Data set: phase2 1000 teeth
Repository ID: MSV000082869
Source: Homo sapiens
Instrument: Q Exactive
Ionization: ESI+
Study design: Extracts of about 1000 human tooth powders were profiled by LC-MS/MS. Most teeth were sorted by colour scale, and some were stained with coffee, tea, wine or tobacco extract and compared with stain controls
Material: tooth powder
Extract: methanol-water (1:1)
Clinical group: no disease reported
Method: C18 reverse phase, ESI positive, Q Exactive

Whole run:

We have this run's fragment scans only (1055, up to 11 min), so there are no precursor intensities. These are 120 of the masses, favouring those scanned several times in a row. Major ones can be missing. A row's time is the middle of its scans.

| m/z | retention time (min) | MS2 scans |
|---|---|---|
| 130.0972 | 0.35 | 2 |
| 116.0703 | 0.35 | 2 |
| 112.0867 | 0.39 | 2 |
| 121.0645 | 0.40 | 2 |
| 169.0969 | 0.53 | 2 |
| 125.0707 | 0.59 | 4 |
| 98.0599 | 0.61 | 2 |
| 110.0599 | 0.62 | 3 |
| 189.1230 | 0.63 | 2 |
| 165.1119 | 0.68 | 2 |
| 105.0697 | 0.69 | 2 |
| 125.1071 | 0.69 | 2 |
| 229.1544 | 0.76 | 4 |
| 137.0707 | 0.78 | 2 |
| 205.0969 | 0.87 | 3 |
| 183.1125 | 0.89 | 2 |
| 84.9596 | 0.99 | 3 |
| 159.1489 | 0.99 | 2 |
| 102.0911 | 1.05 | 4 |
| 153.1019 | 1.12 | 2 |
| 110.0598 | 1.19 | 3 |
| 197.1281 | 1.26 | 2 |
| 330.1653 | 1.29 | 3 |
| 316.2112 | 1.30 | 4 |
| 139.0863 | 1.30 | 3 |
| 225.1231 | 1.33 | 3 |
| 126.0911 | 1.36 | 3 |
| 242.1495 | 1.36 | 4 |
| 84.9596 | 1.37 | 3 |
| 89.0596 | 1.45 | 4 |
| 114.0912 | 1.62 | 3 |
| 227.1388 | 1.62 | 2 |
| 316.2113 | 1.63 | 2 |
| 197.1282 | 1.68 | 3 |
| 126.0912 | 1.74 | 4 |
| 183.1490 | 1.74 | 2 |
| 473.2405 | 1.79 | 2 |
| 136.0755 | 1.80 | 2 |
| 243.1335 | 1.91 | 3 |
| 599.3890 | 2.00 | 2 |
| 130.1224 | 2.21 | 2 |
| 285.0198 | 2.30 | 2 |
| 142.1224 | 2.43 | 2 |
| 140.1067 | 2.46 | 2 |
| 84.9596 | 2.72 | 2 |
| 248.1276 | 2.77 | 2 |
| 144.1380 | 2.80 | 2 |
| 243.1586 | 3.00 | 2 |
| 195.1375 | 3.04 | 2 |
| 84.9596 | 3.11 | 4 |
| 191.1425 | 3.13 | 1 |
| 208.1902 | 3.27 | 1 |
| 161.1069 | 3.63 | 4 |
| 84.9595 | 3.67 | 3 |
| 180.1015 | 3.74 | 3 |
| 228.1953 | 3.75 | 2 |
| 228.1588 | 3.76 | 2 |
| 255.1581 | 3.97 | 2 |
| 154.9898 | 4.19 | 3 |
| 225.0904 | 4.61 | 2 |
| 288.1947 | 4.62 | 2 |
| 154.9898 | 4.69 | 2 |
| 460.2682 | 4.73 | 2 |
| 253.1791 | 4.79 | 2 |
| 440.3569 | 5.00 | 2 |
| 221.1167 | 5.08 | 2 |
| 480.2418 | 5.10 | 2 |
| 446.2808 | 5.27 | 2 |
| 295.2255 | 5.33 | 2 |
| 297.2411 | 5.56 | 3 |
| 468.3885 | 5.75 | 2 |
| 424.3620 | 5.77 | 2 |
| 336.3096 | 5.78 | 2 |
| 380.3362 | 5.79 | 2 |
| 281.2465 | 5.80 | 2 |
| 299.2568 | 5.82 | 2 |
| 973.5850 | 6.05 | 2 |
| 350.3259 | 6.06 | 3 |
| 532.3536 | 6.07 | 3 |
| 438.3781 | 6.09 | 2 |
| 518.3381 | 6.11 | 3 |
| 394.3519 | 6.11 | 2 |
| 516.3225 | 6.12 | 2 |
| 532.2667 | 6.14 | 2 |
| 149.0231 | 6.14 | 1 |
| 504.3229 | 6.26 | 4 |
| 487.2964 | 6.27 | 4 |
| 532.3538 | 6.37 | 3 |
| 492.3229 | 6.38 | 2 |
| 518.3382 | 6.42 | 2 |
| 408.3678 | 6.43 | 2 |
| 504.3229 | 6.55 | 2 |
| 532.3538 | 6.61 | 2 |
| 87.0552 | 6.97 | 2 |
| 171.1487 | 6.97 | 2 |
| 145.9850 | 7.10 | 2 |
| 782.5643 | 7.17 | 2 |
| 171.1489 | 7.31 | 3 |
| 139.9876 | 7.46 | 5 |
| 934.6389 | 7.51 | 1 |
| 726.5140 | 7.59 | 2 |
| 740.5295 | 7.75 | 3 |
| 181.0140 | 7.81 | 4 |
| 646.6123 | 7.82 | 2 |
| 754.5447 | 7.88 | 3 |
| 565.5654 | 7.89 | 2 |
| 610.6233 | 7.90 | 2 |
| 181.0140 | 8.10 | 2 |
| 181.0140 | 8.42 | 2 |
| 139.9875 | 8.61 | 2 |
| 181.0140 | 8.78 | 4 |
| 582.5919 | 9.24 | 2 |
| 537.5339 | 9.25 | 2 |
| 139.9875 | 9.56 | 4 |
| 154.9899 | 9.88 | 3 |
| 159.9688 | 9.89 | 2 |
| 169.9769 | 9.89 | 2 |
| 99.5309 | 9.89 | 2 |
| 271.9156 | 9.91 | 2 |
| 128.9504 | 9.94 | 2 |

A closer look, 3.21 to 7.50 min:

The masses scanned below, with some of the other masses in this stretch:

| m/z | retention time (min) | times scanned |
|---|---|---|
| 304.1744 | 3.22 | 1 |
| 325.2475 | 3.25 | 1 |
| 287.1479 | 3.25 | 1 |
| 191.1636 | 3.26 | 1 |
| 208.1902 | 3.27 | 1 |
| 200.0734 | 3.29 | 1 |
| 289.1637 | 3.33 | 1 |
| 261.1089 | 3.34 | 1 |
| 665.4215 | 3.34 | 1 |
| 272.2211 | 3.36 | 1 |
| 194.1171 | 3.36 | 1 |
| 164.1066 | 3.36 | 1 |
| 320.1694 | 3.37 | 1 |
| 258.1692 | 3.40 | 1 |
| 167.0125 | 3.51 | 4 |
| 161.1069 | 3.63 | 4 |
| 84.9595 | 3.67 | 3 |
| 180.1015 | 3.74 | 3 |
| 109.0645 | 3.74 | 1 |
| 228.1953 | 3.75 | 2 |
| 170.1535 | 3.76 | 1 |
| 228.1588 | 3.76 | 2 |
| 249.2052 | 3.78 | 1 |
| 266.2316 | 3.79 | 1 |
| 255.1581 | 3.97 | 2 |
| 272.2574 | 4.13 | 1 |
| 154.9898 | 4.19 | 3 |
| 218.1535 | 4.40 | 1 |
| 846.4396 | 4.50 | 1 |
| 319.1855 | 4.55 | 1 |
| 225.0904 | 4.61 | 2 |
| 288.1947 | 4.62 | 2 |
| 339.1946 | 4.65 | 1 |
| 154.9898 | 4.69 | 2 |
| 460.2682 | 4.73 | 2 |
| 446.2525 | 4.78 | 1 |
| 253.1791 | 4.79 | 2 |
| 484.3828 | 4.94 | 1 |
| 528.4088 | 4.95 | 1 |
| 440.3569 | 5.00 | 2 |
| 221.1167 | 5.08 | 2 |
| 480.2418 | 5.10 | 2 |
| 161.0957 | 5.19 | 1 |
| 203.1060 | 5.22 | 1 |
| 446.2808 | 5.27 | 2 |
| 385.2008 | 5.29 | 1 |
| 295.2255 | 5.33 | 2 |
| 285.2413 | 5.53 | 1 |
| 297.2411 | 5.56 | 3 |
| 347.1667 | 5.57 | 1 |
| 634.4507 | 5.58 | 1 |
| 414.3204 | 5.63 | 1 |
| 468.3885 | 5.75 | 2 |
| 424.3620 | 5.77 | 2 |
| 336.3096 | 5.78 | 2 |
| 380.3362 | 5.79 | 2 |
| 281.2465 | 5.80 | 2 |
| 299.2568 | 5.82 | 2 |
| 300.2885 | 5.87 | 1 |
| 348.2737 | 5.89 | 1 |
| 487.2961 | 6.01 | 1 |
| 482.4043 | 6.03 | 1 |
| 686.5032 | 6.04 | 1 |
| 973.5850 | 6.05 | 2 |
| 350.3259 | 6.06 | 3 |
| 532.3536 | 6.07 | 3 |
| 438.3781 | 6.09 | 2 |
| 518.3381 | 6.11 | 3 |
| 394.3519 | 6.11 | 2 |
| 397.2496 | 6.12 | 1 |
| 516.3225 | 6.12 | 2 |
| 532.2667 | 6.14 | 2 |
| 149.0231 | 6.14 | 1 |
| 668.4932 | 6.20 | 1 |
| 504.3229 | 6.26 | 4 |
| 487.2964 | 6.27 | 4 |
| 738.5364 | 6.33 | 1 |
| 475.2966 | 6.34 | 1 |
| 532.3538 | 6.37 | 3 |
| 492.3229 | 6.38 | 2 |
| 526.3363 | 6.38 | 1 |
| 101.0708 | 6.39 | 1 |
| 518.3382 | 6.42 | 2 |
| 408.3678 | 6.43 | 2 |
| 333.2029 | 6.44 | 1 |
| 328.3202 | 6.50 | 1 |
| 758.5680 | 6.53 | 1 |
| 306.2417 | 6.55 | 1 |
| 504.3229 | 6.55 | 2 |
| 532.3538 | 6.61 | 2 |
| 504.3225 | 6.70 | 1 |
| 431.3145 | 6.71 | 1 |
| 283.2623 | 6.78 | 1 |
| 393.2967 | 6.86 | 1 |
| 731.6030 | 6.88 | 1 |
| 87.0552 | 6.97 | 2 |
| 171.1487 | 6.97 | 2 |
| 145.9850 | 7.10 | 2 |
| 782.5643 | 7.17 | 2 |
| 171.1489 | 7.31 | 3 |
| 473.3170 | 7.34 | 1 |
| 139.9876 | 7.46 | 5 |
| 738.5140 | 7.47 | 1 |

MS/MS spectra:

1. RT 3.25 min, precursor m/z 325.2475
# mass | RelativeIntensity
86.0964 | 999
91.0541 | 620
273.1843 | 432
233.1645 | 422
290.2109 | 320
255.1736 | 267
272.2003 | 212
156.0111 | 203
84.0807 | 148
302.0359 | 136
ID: Losses from the precursor: H2O + NH3 to 290.2109. Small ions: 91.0541 C7H7+, 86.0964 C5H12N+, 84.0807 C5H10N+. Commonly read as 91.0541 (benzyl or tropylium), 86.0964 (leucine or isoleucine immonium), though other structures fit. Candidate ion formulas, none certain: C18H33N2O3+ 0.30.

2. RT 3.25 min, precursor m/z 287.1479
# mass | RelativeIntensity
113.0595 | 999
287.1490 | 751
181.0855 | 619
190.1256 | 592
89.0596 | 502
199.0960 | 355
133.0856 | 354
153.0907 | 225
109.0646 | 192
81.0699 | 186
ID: Tentative composition C14H23O6+. This spectrum alone may not be enough to confirm it. (p = 0.59).
Ranked candidates for C14H22O6 [M+H]+: C=C(C)C(=O)OCCOCCOCCOC(=O)C(=C)C (0.37); something else (0.63)
Peak assignments: 81.0699: C6H9+; 89.0596: C4H9O2+ loss of C10H14O4; 109.0646: C7H9O+ loss of C7H14O5; 113.0595: C6H9O2+ loss of C8H14O4; 133.0856: C6H13O3+ loss of C8H10O3; 153.0907: C9H13O2+ loss of C5H10O4; 181.0855: C10H13O3+ loss of C4H10O3; 199.0960: C10H15O4+ loss of C4H8O2; 287.1490: C14H23O6+ precursor

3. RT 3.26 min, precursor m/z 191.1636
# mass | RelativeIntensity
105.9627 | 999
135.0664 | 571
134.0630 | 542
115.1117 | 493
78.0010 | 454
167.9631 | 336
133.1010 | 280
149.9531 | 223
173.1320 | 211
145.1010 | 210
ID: Small ions: 115.1117 C7H15O+.

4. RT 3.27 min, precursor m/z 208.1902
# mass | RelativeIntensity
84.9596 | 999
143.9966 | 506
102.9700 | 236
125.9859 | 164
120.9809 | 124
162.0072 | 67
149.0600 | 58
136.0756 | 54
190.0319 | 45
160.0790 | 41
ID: Tentative composition C10H26NO3+. This ion alone may not settle the call. Much of the strong signal is not assigned to this ion.

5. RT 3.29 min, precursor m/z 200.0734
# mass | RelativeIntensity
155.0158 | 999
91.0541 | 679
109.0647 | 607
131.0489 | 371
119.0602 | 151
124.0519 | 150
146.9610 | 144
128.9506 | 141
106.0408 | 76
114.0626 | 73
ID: Composition C9H14NO2S+; not identified further. (p = 1.00).
Peak assignments: 91.0541: C7H7+ loss of C2H7NO2S; 109.0647: C7H9O+ loss of C2H5NOS; 124.0519: C7H8O2+•; 131.0489: C9H7O+; 155.0158: C7H7O2S+ loss of C2H7N

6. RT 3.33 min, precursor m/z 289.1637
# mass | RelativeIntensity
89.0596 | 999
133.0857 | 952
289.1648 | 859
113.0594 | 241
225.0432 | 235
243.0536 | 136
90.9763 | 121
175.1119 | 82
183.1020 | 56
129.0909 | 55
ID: Ion C14H25O6+, likely [M+H]+ of C14H24O6; structure open. This scan alone may not settle the call. (p = 0.87).
Peak assignments: 89.0596: C4H9O2+; 113.0594: C6H9O2+ loss of C8H16O4; 129.0909: C7H13O2+ loss of C7H12O4; 133.0857: C6H13O3+ loss of C8H12O3; 175.1119: C12H15O+; 183.1020: C10H15O3+ loss of C4H10O3; 289.1648: C14H25O6+ precursor

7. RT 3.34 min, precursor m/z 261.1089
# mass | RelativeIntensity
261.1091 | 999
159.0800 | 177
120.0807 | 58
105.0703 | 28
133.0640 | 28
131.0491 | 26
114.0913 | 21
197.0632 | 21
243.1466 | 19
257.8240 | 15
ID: Small ions: 114.0913 C6H12NO+, 105.0703 C8H9+.

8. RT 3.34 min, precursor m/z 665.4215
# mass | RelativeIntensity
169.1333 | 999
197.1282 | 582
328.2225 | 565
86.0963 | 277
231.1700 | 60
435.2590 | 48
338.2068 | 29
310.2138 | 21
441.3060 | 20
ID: Ion C33H57N6O8+, likely [M+H]+ of C33H56N6O8; structure open. (p = 0.98).
Peak assignments: 86.0963: C5H12N+; 169.1333: C9H17N2O+; 197.1282: C10H17N2O2+; 231.1700: C11H23N2O3+; 328.2225: C16H30N3O4+; 435.2590: C22H35N4O5+

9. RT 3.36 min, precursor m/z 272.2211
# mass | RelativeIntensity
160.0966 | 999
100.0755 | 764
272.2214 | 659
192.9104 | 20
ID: Ion C15H30NO3+, likely [M+H]+ of C15H29NO3; structure open. (p = 0.85).
Ranked candidates for C15H29NO3 [M+H]+: octyl 5-acetamidopentanoate, CCCCCCCCOC(=O)CCCCNC(C)=O (0.07); octan-2-yl 5-acetamidopentanoate, CCCCCCC(C)OC(=O)CCCCNC(C)=O (0.03); something else (0.90)
Peak assignments: 100.0755: C5H10NO+ loss of C10H20O2; 160.0966: C7H14NO3+ loss of C8H16; 272.2214: C15H30NO3+ precursor

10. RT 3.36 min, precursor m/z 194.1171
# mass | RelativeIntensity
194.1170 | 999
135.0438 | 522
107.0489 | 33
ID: Composition C11H16NO2+; not identified further. (p = 0.99).
Peak assignments: 107.0489: C7H7O+ loss of C4H9NO; 135.0438: C8H7O2+ loss of C3H9N; 194.1170: C11H16NO2+ precursor

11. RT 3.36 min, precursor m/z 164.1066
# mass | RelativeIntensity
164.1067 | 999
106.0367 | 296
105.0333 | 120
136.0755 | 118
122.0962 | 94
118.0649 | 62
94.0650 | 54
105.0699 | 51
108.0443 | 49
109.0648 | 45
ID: Composition C10H14NO+; not identified further. (p = 0.99).
Peak assignments: 94.0650: C6H8N+ loss of C4H6O; 105.0333: C7H5O+ loss of C3H9N; 105.0699: C8H9+ loss of C2H5NO; 108.0443: C6H6NO+ loss of C4H8; 109.0648: C7H9O+ loss of C3H5N; 118.0649: C8H8N+ loss of C2H6O; 122.0962: C8H12N+ loss of C2H2O; 136.0755: C8H10NO+ loss of C2H4; 164.1067: C10H14NO+ precursor

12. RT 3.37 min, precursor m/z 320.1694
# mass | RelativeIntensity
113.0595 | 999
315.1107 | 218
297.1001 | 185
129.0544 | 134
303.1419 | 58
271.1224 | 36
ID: Ion C14H26NO7+, likely [M+NH4]+ of C14H22O7; structure open. (p = 0.93).
Peak assignments: 113.0595: C6H9O2+; 129.0544: C6H9O3+ loss of C8H17NO4; 303.1419: C14H23O7+ loss of NH3

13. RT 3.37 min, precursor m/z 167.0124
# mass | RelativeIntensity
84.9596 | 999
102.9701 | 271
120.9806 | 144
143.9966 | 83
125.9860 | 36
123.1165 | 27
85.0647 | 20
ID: Reads as inorganic or metal-containing ion. (p = 0.80)

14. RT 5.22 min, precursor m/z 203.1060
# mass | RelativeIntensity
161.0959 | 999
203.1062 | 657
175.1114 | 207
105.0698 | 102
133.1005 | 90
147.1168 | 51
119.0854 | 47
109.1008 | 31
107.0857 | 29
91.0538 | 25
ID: Composition C13H15O2+; not identified further. (p = 1.00).
Peak assignments: 105.0698: C8H9+ loss of C5H6O2; 119.0854: C9H11+ loss of C4H4O2; 133.1005: C10H13+ loss of C3H2O2; 147.1168: C11H15+ loss of C2O2; 161.0959: C11H13O+ loss of C2H2O; 175.1114: C12H15O+ loss of CO; 203.1062: C13H15O2+ precursor

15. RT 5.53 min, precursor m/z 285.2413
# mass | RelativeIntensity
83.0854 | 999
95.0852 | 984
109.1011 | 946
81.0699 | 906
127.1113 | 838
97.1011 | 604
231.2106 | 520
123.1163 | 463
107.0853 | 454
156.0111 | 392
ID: Composition C17H33O3+; not identified further. (p = 1.00).
Peak assignments: 81.0699: C6H9+; 83.0854: C6H11+; 95.0852: C7H11+ loss of C10H22O3; 97.1011: C7H13+ loss of C10H20O3; 107.0853: C8H11+; 109.1011: C8H13+ loss of C9H20O3; 123.1163: C9H15+ loss of C8H18O3; 127.1113: C8H15O+ loss of C9H18O2; 231.2106: C17H27+ loss of 3 H2O

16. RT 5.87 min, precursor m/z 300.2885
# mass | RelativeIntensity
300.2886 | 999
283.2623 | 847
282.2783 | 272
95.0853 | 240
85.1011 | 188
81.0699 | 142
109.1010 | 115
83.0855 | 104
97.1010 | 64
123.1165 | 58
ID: Likely Palmitoylethanolamide, CCCCCCCCCCCCCCCC(=O)NCCO or a close isomer (C18H37NO2, [M+H]+). (p = 0.76). Class: Organonitrogen compounds.
Peak assignments: 81.0699: C6H9+; 83.0855: C6H11+; 85.1011: C6H13+; 95.0853: C7H11+; 97.1010: C7H13+; 109.1010: C8H13+; 123.1165: C9H15+; 282.2783: C18H36NO+ loss of H2O; 283.2623: C18H35O2+ loss of NH3; 300.2886: C18H38NO2+ precursor

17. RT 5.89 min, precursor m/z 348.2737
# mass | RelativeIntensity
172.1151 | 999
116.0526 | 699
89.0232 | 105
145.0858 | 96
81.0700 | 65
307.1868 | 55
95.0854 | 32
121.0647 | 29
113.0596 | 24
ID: Tentative composition C18H38NO5+. This scan alone may not settle the call. Much of the strong signal is not assigned to this ion.

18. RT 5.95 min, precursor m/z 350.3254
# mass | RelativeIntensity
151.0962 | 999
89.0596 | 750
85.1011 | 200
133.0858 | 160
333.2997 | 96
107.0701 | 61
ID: Tentatively 2-[2-(2-tridecoxyethoxy)ethoxy]ethanol, CCCCCCCCCCCCCOCCOCCOCCO or a related isomer (C19H40O4, [M+NH4]+). (p = 0.57).
Peak assignments: 85.1011: C6H13+; 107.0701: C4H11O3+; 151.0962: C6H15O4+ loss of C13H29N; 333.2997: C19H41O4+ loss of NH3

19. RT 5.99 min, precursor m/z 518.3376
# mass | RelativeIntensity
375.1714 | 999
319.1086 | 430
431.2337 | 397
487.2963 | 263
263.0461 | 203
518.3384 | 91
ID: Losses from the precursor: CH5N to 487.2963. Candidate ion formulas, none certain: C30H49NO4P+ 0.37.

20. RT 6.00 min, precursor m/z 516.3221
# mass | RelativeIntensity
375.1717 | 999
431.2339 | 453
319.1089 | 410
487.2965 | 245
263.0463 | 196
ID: Tentative composition C32H42N3O3+. This scan alone may not settle the call. (p = 0.64).
Peak assignments: 319.1089: C19H15N2O3+ loss of C13H27N; 375.1717: C23H23N2O3+ loss of C9H19N; 431.2339: C27H31N2O3+ loss of C5H11N; 487.2965: C31H39N2O3+ loss of CH3N

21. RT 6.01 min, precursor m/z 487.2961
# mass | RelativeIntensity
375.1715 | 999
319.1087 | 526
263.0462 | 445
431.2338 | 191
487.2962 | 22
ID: [M+H]+ of C29H43O4P; best candidate, uncertain: CC(C)(C)c1cc2c(c(C(C)(C)C)c1)OP(=O)(O)Oc1c(cc(C(C)(C)C)cc1C(C)(C)C)C2. (p = 0.54).
Ranked candidates for C29H43O4P [M+H]+: CC(C)(C)c1cc2c(c(C(C)(C)C)c1)OP(=O)(O)Oc1c(cc(C(C)(C)C)cc1C(C)(C)C)C2 (0.54); CC(C)(C)c1ccc2c(C(C)(C)C)c1Cc1c(C(C)(C)C)ccc(c1C(C)(C)C)OP(=O)(O)O2 (0.04); COP1(=O)Oc2c(cc(C(C)(C)C)cc2C(C)(C)C)-c2cc(C(C)(C)C)cc(C(C)(C)C)c2O1 (0.04); CC(C)(C)c1cc2c(c(C(C)(C)C)c1)Cc1c(cc(C(C)(C)C)cc1C(C)(C)C)OP(=O)(O)O2 (0.04); something else (0.34)
Peak assignments: 263.0462: C13H12O4P+; 319.1087: C17H20O4P+ loss of C12H24; 375.1715: C21H28O4P+ loss of C8H16; 431.2338: C25H36O4P+ loss of C4H8; 487.2962: C29H44O4P+ precursor

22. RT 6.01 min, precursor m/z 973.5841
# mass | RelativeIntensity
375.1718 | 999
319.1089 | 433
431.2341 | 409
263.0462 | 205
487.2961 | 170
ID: Comes out with scan 21, and together they fit one molecule, C29H43O4P, as [M+H]+ there and [2M+H]+ here. So this ion is probably C58H87O8P2+.
Peak assignments: 263.0462: C13H12O4P+; 319.1089: C17H20O4P+

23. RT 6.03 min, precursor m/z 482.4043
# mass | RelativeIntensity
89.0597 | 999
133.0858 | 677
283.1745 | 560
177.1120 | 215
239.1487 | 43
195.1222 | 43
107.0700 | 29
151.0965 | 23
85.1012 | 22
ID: Ion C25H56NO7+, likely [M+NH4]+ of C25H52O7; structure open. (p = 0.89).
Ranked candidates for C25H52O7 [M+NH4]+: CCCCCCCCCCCCCOCCOCCOCCOCCOCCOCCO (0.27); CCCCCCCCCCCC(C)OCCOCCOCCOCCOCCOCCO (in silico) (0.08); something else (0.65)
Peak assignments: 195.1222: C8H19O5+; 239.1487: C10H23O6+; 283.1745: C12H27O7+ loss of C13H29N

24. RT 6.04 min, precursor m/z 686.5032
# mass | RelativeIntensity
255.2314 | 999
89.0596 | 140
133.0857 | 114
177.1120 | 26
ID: Tentatively CCCCCCCCCCCCCC(=O)OCCOCCOCCOCCOCCOCCOCCOCCOCCOCCO or a related isomer (C34H68O12, [M+NH4]+). (p = 0.63). Class: Fatty Acyls.
Peak assignments: 89.0596: C4H9O2+; 133.0857: C6H13O3+; 255.2314: C16H31O2+

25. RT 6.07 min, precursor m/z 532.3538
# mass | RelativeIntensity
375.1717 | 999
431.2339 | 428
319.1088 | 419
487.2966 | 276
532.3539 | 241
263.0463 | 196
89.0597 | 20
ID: Losses from the precursor: C2H7N to 487.2966. Candidate ion formulas, none certain: C31H51NO4P+ 0.35.

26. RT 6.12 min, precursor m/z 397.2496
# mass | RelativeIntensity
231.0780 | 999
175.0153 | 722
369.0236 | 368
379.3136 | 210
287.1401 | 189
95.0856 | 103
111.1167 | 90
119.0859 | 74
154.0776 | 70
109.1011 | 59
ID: Tentative composition C24H38KO2+. This ion alone may not settle the call. (p = 0.77).
Peak assignments: 95.0856: C7H11+; 109.1011: C8H13+; 111.1167: C8H15+; 119.0859: C9H11+; 175.0153: C8H8KO2+; 231.0780: C12H16KO2+ loss of C12H22; 287.1401: C16H24KO2+ loss of C8H14

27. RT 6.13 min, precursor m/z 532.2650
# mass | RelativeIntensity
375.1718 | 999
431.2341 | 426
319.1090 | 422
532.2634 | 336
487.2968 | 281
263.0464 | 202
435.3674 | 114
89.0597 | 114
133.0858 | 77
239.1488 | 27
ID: Small ions: 133.0858 C6H13O3+, 89.0597 C4H9O2+.

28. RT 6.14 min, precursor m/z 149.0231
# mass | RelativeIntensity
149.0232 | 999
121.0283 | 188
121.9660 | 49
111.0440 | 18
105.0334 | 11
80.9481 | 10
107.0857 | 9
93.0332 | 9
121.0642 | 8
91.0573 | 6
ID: Composition C8H5O3+; not identified further. This scan alone may not settle the call. (p = 0.98).
Peak assignments: 93.0332: C6H5O+ loss of C2O2; 105.0334: C7H5O+ loss of CO2; 121.0283: C7H5O2+ loss of CO; 149.0232: C8H5O3+ precursor

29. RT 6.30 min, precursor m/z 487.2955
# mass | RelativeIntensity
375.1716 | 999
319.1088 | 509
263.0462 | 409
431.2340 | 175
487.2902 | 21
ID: [M+H]+ of C29H43O4P; best candidate, uncertain: CC(C)(C)c1cc2c(c(C(C)(C)C)c1)OP(=O)(O)Oc1c(cc(C(C)(C)C)cc1C(C)(C)C)C2. (p = 0.54). Class: Organic phosphoric acids and derivatives.
Ranked candidates for C29H43O4P [M+H]+: CC(C)(C)c1cc2c(c(C(C)(C)C)c1)OP(=O)(O)Oc1c(cc(C(C)(C)C)cc1C(C)(C)C)C2 (0.54); CC(C)(C)c1ccc2c(C(C)(C)C)c1Cc1c(C(C)(C)C)ccc(c1C(C)(C)C)OP(=O)(O)O2 (0.04); COP1(=O)Oc2c(cc(C(C)(C)C)cc2C(C)(C)C)-c2cc(C(C)(C)C)cc(C(C)(C)C)c2O1 (0.04); CC(C)(C)c1cc2c(c(C(C)(C)C)c1)Cc1c(cc(C(C)(C)C)cc1C(C)(C)C)OP(=O)(O)O2 (0.04); something else (0.34)
Peak assignments: 263.0462: C13H12O4P+; 319.1088: C17H20O4P+ loss of C12H24; 375.1716: C21H28O4P+ loss of C8H16; 431.2340: C25H36O4P+ loss of C4H8

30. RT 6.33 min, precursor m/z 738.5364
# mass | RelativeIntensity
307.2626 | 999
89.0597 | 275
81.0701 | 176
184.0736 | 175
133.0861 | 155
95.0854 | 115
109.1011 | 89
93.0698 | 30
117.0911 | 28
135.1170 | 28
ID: Tentatively CCCCCC=CCC=CCCCCCCCC(=O)OCCOCCOCCOCCOCCOCCOCCOCCOCCOCCO or a related isomer (C38H72O12, [M+NH4]+). (p = 0.63).
Peak assignments: 81.0701: C6H9+; 89.0597: C4H9O2+; 95.0854: C7H11+; 109.1011: C8H13+; 133.0861: C6H13O3+; 307.2626: C20H35O2+

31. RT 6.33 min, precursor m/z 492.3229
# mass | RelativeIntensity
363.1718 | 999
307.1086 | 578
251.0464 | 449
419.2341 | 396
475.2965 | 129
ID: [M+NH4]+ of C28H43O4P; best candidate, uncertain: bis(2,4-ditert-butylphenyl) hydrogen phosphate, CC(C)(C)c1ccc(OP(=O)(O)Oc2ccc(C(C)(C)C)cc2C(C)(C)C)c(C(C)(C)C)c1. (p = 0.64). Class: Organic phosphoric acids and derivatives.
Ranked candidates for C28H43O4P [M+NH4]+: bis(2,4-ditert-butylphenyl) hydrogen phosphate, CC(C)(C)c1ccc(OP(=O)(O)Oc2ccc(C(C)(C)C)cc2C(C)(C)C)c(C(C)(C)C)c1 (0.64); bis(2,6-ditert-butylphenyl) hydrogen phosphate, CC(C)(C)c1cccc(C(C)(C)C)c1OP(=O)(O)Oc1c(C(C)(C)C)cccc1C(C)(C)C (0.04); bis(3,5-ditert-butylphenyl) hydrogen phosphate, CC(C)(C)c1cc(OP(=O)(O)Oc2cc(C(C)(C)C)cc(C(C)(C)C)c2)cc(C(C)(C)C)c1 (0.03); something else (0.29)
Peak assignments: 251.0464: C12H12O4P+; 307.1086: C16H20O4P+ loss of C12H27N; 363.1718: C20H28O4P+ loss of C8H19N; 419.2341: C24H36O4P+ loss of C4H11N; 475.2965: C28H44O4P+ loss of NH3

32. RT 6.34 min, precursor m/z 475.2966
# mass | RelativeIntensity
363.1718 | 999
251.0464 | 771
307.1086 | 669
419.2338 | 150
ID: Comes out with scan 31, and together they fit one molecule, C28H43O4P, as [M+NH4]+ there and [M+H]+ here. [M+H]+ of C28H43O4P; best candidate, uncertain: bis(2,4-ditert-butylphenyl) hydrogen phosphate, CC(C)(C)c1ccc(OP(=O)(O)Oc2ccc(C(C)(C)C)cc2C(C)(C)C)c(C(C)(C)C)c1. (p = 0.51).
Ranked candidates for C28H43O4P [M+H]+: bis(2,4-ditert-butylphenyl) hydrogen phosphate, CC(C)(C)c1ccc(OP(=O)(O)Oc2ccc(C(C)(C)C)cc2C(C)(C)C)c(C(C)(C)C)c1 (0.51); something else (0.49)
Peak assignments: 251.0464: C12H12O4P+; 307.1086: C16H20O4P+ loss of C12H24; 363.1718: C20H28O4P+ loss of C8H16; 419.2338: C24H36O4P+ loss of C4H8

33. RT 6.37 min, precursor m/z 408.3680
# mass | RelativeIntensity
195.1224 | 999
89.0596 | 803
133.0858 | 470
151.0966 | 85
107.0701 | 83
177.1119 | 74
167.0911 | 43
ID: Tentatively 2-[2-[2-(2-tetradecoxyethoxy)ethoxy]ethoxy]ethanol, CCCCCCCCCCCCCCOCCOCCOCCOCCO or a related isomer (C22H46O5, [M+NH4]+). (p = 0.64).
Peak assignments: 107.0701: C4H11O3+; 151.0966: C6H15O4+; 167.0911: C6H15O5+; 195.1224: C8H19O5+

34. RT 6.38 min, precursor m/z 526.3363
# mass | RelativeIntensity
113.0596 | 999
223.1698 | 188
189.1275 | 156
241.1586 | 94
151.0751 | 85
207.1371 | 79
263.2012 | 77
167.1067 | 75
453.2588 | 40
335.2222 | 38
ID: Ion C28H48NO8+, likely [M+NH4]+ of C28H44O8; structure open. (p = 0.74).
Peak assignments: 113.0596: C6H9O2+; 151.0751: C9H11O2+; 167.1067: C10H15O2+; 189.1275: C13H17O+; 207.1371: C13H19O2+; 223.1698: C14H23O2+; 241.1586: C17H21O+; 263.2012: C17H27O2+

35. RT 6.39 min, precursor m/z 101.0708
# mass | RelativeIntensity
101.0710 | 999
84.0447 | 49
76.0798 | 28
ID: Ion C4H9N2O+, likely [M+H]+ of C4H8N2O; structure open. This scan alone may not settle the call. (p = 0.83).
Peak assignments: 84.0447: C4H6NO+ loss of NH3; 101.0710: C4H9N2O+ precursor

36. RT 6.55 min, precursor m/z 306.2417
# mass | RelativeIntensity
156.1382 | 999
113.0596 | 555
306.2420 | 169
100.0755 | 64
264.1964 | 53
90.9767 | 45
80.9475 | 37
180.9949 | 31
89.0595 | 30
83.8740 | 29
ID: Composition C19H32NO2+; not identified further. (p = 0.99).
Peak assignments: 100.0755: C5H10NO+; 113.0596: C6H9O2+ loss of C13H23N; 156.1382: C9H18NO+ loss of C10H14O; 264.1964: C16H26NO2+ loss of C3H6; 306.2420: C19H32NO2+ precursor

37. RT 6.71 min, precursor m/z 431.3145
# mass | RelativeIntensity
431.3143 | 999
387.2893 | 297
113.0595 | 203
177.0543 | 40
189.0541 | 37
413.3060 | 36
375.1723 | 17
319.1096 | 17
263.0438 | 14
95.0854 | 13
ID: Tentative composition C27H43O4+. (p = 0.70).
Peak assignments: 95.0854: C7H11+; 113.0595: C6H9O2+; 177.0543: C10H9O3+; 189.0541: C11H9O3+; 387.2893: C25H39O3+ loss of C2H4O; 413.3060: C27H41O3+ loss of H2O; 431.3143: C27H43O4+ precursor

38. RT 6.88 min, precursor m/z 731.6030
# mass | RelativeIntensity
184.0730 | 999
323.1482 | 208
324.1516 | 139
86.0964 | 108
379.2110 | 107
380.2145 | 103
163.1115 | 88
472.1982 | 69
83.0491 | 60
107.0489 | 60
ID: SM 36:1;O2, C41H83N2O6P, [M+H]+; sphingomyelin by its class-specific fragments.
Peak assignments: 83.0491: C5H7O+; 86.0964: C5H12N+; 107.0489: C7H7O+; 163.1115: C11H15O+; 184.0730: C5H15NO4P+

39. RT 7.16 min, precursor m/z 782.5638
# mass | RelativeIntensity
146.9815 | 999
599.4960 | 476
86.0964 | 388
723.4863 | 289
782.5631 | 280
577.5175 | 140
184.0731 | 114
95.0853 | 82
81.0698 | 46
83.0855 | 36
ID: [M+Na]+ of PC 34:1, C42H82NO8P. (p = 0.94).
Peak assignments: 81.0698: C6H9+; 86.0964: C5H12N+; 95.0853: C7H11+; 146.9815: C2H5NaO4P+; 782.5631: C42H82NNaO8P+ precursor

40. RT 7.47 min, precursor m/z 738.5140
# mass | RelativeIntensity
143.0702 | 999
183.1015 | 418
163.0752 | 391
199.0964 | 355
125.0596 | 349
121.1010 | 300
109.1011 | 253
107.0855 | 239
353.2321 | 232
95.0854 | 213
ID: Ion C41H72NO10+, likely [M+NH4]+ of C41H68O10; structure open. (p = 0.92).
Peak assignments: 95.0854: C7H11+; 107.0855: C8H11+; 109.1011: C8H13+; 121.1010: C9H13+; 125.0596: C7H9O2+; 143.0702: C7H11O3+; 163.0752: C10H11O2+; 183.1015: C10H15O3+; 199.0964: C10H15O4+; 353.2321: C20H33O5+

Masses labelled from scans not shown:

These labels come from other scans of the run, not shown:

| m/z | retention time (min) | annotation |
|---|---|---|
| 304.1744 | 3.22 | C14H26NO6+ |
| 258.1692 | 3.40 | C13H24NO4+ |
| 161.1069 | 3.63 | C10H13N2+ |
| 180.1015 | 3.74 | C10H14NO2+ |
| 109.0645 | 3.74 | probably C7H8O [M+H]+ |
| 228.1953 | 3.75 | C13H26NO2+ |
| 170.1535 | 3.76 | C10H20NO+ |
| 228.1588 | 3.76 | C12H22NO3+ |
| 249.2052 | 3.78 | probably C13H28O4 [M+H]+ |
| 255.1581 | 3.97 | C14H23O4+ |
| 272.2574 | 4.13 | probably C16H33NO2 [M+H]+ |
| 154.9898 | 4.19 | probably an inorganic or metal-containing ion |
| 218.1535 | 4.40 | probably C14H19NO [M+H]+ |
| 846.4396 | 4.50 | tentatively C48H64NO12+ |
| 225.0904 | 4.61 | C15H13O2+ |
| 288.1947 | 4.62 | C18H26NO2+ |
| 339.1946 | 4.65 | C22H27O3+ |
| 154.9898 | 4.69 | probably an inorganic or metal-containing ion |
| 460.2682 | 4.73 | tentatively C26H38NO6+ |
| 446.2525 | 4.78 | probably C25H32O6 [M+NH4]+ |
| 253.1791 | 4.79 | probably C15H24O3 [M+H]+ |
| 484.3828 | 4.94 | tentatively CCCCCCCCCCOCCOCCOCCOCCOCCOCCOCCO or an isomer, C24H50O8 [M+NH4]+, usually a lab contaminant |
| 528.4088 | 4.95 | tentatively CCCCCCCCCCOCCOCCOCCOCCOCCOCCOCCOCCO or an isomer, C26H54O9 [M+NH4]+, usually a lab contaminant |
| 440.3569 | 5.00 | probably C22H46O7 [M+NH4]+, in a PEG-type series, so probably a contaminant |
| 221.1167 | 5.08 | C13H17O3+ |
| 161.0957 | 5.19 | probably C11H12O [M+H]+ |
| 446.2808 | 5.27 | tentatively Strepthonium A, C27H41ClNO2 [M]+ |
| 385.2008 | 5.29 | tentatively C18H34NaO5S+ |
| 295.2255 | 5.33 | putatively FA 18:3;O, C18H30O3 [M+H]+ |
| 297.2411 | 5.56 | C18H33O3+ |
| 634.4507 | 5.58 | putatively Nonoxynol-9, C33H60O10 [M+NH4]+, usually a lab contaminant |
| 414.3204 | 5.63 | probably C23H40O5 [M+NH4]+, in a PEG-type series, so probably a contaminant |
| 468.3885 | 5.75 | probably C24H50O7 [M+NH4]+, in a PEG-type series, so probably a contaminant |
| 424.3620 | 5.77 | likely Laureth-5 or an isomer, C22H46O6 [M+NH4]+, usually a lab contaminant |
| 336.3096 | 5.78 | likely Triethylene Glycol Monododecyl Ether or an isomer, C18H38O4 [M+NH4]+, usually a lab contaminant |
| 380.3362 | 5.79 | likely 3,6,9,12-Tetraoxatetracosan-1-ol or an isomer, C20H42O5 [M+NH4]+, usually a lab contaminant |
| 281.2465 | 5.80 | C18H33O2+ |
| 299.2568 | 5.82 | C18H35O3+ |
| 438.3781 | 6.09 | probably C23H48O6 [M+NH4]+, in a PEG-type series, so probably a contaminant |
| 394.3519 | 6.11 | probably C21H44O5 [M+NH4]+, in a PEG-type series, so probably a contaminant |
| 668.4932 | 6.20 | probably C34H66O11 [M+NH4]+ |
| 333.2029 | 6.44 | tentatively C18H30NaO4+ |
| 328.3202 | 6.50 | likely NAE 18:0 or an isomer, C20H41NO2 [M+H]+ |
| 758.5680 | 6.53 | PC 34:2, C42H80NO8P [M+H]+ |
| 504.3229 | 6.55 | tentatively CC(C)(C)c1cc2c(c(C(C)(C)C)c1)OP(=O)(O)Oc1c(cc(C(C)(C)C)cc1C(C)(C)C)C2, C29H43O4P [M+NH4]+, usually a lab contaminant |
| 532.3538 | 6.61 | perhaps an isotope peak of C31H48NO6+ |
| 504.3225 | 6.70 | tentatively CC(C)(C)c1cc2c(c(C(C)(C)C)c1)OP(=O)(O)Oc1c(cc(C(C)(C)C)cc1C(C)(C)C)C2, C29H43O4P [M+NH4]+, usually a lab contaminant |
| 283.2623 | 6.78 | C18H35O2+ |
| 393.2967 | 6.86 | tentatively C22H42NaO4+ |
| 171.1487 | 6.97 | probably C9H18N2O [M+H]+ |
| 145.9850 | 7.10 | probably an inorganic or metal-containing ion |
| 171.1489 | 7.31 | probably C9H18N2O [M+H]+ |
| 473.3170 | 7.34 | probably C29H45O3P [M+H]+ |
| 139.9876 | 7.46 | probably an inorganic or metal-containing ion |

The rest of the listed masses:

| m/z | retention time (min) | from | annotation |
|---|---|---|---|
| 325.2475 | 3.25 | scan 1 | unknown |
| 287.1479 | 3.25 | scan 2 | tentatively C14H23O6+ |
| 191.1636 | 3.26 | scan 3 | unknown |
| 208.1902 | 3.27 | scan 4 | tentatively C10H26NO3+ (the spectrum may be mixed) |
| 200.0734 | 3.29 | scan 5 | C9H14NO2S+ |
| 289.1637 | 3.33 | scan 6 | probably C14H24O6 [M+H]+ |
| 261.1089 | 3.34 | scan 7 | unknown |
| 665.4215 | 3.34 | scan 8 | probably C33H56N6O8 [M+H]+ |
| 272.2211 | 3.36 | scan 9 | probably C15H29NO3 [M+H]+ |
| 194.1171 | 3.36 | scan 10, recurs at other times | C11H16NO2+ (perhaps background, or a peak's tail) |
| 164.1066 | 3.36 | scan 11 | C10H14NO+ |
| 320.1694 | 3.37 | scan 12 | probably C14H22O7 [M+NH4]+ |
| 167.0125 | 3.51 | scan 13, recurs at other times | probably an inorganic or metal-containing ion (perhaps background, or a peak's tail) |
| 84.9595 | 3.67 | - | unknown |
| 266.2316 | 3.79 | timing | probably [M+NH4]+ of the molecule that gives 249.2052 (C13H28O4) |
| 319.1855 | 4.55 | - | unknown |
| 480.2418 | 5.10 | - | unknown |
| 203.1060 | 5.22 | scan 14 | C13H15O2+ |
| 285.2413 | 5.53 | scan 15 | C17H33O3+ |
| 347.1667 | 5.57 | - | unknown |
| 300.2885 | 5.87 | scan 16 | likely Palmitoylethanolamide or an isomer, C18H37NO2 [M+H]+ |
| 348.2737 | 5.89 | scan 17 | tentatively C18H38NO5+ (the spectrum may be mixed) |
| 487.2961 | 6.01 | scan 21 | tentatively CC(C)(C)c1cc2c(c(C(C)(C)C)c1)OP(=O)(O)Oc1c(cc(C(C)(C)C)cc1C(C)(C)C)C2, C29H43O4P [M+H]+, usually a lab contaminant |
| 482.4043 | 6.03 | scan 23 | probably C25H52O7 [M+NH4]+, in a PEG-type series, so probably a contaminant |
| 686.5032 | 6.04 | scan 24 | tentatively CCCCCCCCCCCCCC(=O)OCCOCCOCCOCCOCCOCCOCCOCCOCCOCCO or an isomer, C34H68O12 [M+NH4]+, usually a lab contaminant |
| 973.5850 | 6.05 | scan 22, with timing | probably [2M+H]+ of the molecule that gives 487.2961 (C29H43O4P), usually a lab contaminant |
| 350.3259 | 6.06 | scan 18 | tentatively 2-[2-(2-tridecoxyethoxy)ethoxy]ethanol or an isomer, C19H40O4 [M+NH4]+, usually a lab contaminant |
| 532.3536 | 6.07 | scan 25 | unknown |
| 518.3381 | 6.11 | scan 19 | unknown |
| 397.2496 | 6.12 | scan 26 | tentatively C24H38KO2+ |
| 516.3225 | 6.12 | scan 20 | tentatively C32H42N3O3+ |
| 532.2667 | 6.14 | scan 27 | unknown |
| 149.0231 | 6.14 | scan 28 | probably C8H5O3+ |
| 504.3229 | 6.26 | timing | probably [M+NH4]+ of the molecule that gives 487.2964 (C29H43O4P), usually a lab contaminant |
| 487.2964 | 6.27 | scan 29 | tentatively CC(C)(C)c1cc2c(c(C(C)(C)C)c1)OP(=O)(O)Oc1c(cc(C(C)(C)C)cc1C(C)(C)C)C2, C29H43O4P [M+H]+, usually a lab contaminant |
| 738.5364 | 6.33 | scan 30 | tentatively CCCCCC=CCC=CCCCCCCCC(=O)OCCOCCOCCOCCOCCOCCOCCOCCOCCOCCO or an isomer, C38H72O12 [M+NH4]+, usually a lab contaminant |
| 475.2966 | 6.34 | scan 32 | tentatively bis(2,4-ditert-butylphenyl) hydrogen phosphate, C28H43O4P [M+H]+, usually a lab contaminant |
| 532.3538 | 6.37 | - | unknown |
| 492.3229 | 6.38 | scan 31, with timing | probably [M+NH4]+ of the molecule that gives 475.2966 (C28H43O4P), usually a lab contaminant |
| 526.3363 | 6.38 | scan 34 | probably C28H44O8 [M+NH4]+ |
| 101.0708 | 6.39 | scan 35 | probably C4H8N2O [M+H]+ |
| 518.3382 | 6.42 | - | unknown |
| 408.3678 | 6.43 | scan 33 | tentatively 2-[2-[2-(2-tetradecoxyethoxy)ethoxy]ethoxy]ethanol or an isomer, C22H46O5 [M+NH4]+, usually a lab contaminant |
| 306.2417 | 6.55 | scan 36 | C19H32NO2+ |
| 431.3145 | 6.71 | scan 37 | tentatively C27H43O4+ |
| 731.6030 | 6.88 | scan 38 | SM 36:1;O2, C41H83N2O6P [M+H]+ |
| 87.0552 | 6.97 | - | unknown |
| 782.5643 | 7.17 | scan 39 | PC 34:1, C42H82NO8P [M+Na]+ |
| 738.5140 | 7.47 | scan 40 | probably C41H68O10 [M+NH4]+ |

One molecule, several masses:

- At 3.78 min, 2 masses probably come from one molecule, C13H28O4: 249.2052 [M+H]+ and 266.2316 [M+NH4]+.
- At 6.01 min, 2 masses probably come from one molecule, tentatively CC(C)(C)c1cc2c(c(C(C)(C)C)c1)OP(=O)(O)Oc1c(cc(C(C)(C)C)cc1C(C)(C)C)C2 (C29H43O4P), usually a lab contaminant: 487.2961 [M+H]+ and 973.5850 [2M+H]+.
- At 6.27 min, 2 masses probably come from one molecule, tentatively CC(C)(C)c1cc2c(c(C(C)(C)C)c1)OP(=O)(O)Oc1c(cc(C(C)(C)C)cc1C(C)(C)C)C2 (C29H43O4P), usually a lab contaminant: 487.2964 [M+H]+ and 504.3229 [M+NH4]+.
- At 6.34 min, 2 masses probably come from one molecule, tentatively bis(2,4-ditert-butylphenyl) hydrogen phosphate (C28H43O4P), usually a lab contaminant: 475.2966 [M+H]+ and 492.3229 [M+NH4]+.